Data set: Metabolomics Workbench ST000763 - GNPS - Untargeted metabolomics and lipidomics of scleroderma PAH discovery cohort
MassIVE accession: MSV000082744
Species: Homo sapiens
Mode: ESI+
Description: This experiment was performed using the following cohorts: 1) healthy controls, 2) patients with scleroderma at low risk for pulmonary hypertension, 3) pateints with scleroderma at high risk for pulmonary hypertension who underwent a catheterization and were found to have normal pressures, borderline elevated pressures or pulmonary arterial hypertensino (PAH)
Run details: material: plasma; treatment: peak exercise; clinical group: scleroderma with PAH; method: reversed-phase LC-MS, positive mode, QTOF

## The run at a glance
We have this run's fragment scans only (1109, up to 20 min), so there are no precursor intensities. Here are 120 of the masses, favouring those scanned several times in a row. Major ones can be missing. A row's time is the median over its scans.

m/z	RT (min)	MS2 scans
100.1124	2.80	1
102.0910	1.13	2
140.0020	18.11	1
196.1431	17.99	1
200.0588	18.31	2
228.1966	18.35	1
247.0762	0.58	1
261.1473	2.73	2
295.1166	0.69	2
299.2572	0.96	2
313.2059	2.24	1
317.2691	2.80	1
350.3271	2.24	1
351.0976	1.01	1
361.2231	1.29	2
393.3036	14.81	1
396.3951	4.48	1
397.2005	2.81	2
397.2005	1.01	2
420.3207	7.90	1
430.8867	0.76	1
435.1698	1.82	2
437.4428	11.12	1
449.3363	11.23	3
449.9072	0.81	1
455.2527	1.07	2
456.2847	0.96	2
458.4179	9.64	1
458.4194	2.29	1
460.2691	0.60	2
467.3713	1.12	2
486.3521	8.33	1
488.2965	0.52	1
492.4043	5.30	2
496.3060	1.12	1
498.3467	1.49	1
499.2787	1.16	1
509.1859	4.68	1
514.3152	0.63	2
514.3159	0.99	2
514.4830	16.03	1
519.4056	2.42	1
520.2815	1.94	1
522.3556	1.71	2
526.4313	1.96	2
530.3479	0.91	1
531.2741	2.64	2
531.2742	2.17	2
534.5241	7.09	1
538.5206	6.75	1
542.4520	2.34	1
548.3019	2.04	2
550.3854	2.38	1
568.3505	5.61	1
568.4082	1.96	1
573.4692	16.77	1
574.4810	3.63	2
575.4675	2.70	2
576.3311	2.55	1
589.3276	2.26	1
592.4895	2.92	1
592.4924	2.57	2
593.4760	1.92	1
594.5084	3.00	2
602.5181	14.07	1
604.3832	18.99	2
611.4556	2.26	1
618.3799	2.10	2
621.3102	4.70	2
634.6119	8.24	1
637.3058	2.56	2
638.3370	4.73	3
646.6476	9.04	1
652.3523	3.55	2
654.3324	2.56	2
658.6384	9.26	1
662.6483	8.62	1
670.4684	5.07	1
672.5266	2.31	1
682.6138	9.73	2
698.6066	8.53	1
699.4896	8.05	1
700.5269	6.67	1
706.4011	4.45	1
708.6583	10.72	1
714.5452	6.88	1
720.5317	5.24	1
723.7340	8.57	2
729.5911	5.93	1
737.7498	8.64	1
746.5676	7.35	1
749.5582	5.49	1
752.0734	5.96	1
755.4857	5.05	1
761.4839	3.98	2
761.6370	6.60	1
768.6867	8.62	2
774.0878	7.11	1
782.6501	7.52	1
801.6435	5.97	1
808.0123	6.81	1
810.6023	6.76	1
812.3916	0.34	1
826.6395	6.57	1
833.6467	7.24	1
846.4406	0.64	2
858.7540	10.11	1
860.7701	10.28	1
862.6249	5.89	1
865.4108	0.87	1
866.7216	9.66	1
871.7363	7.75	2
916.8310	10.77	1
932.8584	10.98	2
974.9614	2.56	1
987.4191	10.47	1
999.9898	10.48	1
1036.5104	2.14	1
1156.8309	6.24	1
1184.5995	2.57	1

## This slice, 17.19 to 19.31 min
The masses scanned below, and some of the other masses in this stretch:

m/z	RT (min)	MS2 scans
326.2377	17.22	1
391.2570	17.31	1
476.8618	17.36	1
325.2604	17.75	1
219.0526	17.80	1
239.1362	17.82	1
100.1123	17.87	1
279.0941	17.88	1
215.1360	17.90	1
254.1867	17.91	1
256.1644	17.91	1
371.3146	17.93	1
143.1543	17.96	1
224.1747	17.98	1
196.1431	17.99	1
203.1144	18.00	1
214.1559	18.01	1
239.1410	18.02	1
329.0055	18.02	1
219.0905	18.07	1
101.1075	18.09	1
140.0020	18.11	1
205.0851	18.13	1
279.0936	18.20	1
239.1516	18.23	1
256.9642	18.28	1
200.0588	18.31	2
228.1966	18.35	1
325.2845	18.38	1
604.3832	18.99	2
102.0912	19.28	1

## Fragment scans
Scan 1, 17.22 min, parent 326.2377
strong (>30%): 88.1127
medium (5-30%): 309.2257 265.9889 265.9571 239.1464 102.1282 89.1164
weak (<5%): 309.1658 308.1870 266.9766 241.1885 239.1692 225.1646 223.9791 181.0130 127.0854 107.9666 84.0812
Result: Low-mass fragments fit 102.1282 C6H16N+, 88.1127 C5H14N+. No confident formula. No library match.

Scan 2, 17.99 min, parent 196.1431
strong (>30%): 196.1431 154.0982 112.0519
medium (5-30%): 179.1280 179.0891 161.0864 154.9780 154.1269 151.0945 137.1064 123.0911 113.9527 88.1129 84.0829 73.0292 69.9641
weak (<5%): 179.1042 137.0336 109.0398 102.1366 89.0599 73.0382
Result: Low-mass fragments fit 123.0911 C7H11N2+, 109.0398 C5H5N2O+, 88.1129 C5H14N+. No confident formula. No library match.

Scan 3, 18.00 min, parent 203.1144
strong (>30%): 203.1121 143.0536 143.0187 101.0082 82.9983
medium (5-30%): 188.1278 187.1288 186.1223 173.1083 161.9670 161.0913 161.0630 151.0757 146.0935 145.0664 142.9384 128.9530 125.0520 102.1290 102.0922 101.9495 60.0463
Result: Low-mass fragments fit 161.0913 C6H13N2O3+, 102.0922 C5H12NO+. No confident formula. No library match.

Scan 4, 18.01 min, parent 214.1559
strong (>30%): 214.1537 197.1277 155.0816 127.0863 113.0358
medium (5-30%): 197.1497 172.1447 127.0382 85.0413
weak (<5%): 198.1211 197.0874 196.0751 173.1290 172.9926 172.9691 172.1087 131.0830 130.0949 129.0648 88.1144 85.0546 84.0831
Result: Mass differences fit C3H9N to 155.0816. Likely formula C10H19N3O2 ([M+H]+, ion C10H20N3O2+). A better scan would help confirm this.

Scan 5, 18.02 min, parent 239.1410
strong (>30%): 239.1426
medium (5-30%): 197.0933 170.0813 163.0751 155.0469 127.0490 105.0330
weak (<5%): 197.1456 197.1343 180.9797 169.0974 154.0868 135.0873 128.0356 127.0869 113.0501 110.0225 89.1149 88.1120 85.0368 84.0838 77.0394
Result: Mass differences fit C3H6 to 197.0933. Low-mass fragments fit 154.0868 C8H12NO2+, 88.1120 C5H14N+, 77.0394 C6H5+. No confident formula. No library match.

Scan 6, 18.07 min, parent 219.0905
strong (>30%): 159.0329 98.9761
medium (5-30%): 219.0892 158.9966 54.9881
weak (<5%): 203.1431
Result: Likely metal adduct ion.

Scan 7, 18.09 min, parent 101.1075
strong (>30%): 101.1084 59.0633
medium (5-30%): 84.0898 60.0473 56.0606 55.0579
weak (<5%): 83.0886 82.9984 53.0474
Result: Composition C5H13N2+; not identified further. Possibly formed in the source.

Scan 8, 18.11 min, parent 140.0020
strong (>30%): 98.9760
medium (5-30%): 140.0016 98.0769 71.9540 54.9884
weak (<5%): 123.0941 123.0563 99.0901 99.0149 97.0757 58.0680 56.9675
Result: Likely inorganic or metal-containing ion.

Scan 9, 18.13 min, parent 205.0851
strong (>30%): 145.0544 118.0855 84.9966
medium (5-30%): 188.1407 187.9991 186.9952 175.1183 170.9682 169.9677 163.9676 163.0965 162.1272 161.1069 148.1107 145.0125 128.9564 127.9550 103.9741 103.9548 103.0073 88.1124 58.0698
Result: Likely calcium adduct ion: CaC6H17N2O3+. A better scan would help confirm this.

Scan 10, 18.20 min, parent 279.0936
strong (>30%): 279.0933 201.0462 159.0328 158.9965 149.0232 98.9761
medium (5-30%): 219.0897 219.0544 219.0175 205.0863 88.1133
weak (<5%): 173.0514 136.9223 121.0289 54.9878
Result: Mass differences fit C6H6 to 201.0462. Composition C18H16OP+; not identified further. Some main peaks are unassigned, so the spectrum may be mixed.

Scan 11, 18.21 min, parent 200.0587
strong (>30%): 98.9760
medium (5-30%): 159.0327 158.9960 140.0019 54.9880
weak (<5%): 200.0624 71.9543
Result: Likely calcium adduct ion: CaC7H14NO3+.

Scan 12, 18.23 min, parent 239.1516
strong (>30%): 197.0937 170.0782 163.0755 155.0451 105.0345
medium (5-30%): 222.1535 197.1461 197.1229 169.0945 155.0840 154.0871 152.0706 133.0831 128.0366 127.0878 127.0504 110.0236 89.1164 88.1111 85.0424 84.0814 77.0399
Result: Low-mass fragments fit 154.0871 C8H12NO2+, 127.0504 C5H7N2O2+, 110.0236 C5H4NO2+, 84.0814 C5H10N+. Often a marker: 84.0814 (lysine or pipecolate immonium); isomers are possible. No confident formula. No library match.

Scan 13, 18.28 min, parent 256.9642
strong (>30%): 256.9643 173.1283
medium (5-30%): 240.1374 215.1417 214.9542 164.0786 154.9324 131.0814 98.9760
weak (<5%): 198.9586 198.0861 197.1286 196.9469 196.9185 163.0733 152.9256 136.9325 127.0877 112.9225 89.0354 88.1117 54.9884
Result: Likely inorganic or metal-containing ion.

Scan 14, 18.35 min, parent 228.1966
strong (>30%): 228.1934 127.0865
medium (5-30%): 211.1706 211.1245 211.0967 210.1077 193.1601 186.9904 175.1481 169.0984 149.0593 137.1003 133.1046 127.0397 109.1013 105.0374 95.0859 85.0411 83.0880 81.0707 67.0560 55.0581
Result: Mass differences fit NH3 to 211.1706, H2O + NH3 to 193.1601. Low-mass fragments fit 109.1013 C8H13+, 95.0859 C7H11+, 81.0707 C6H9+. No confident formula. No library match.

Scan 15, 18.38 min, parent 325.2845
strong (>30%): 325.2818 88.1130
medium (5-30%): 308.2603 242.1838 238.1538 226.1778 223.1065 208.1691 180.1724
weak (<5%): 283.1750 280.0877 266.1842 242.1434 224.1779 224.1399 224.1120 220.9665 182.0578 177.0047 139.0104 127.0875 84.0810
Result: Formula candidates: C19H37N2O2+, score 0.83. The first would be C19H36N2O2 as [M+H]+. Under C19H37N2O2+: assigned product ions: 308.2603 C19H34NO2+, 208.1691 C13H22NO+, 88.1130 C5H14N+. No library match.

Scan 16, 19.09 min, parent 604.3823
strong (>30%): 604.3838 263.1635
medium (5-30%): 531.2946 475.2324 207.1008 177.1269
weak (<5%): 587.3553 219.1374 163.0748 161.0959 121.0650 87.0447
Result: [M+NH4]+ of C34H50O8; best candidate, uncertain: Cc1cc(CCC(=O)OCCOCCOCCOC(=O)CCc2cc(C)c(O)c(C(C)(C)C)c2)cc(C(C)(C)C)c1O. Likely class: Benzene and substituted derivatives.
Possible structures for C34H50O8 [M+NH4]+ (probability):
  0.68 Cc1cc(CCC(=O)OCCOCCOCCOC(=O)CCc2cc(C)c(O)c(C(C)(C)C)c2)cc(C(C)(C)C)c1O
  0.05 Cc1cc(O)c(C(C)(C)C)cc1CCC(=O)OCCOCCOCCOC(=O)CCc1cc(C(C)(C)C)c(O)cc1C
  0.27 not listed

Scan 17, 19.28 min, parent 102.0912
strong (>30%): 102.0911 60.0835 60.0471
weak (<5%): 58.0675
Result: Ion formula probably C5H12NO+.

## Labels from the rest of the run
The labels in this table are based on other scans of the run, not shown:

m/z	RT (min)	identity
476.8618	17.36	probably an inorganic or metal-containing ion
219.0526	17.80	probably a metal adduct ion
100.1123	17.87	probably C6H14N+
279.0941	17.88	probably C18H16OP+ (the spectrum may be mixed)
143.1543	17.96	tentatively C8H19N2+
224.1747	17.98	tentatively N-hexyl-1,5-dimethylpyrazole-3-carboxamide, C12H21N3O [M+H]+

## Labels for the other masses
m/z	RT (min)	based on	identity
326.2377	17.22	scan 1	unknown
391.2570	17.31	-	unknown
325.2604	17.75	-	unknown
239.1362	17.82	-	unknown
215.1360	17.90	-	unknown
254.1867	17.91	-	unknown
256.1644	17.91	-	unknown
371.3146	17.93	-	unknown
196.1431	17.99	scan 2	unknown
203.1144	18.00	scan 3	unknown
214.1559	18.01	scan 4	probably C10H19N3O2 [M+H]+
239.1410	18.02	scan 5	unknown
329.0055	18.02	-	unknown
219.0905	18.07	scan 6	probably a metal adduct ion
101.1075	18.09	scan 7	probably C5H13N2+
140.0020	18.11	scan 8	probably an inorganic or metal-containing ion
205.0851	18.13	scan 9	probably a calcium adduct ion
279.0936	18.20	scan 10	probably C18H16OP+ (the spectrum may be mixed)
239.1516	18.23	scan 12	unknown
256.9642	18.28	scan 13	probably an inorganic or metal-containing ion
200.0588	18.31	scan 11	probably a calcium adduct ion
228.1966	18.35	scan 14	unknown
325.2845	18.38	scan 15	unknown
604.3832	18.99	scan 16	tentatively Cc1cc(CCC(=O)OCCOCCOCCOC(=O)CCc2cc(C)c(O)c(C(C)(C)C)c2)cc(C(C)(C)C)c1O, C34H50O8 [M+NH4]+, usually a lab contaminant
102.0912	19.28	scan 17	tentatively C5H12NO+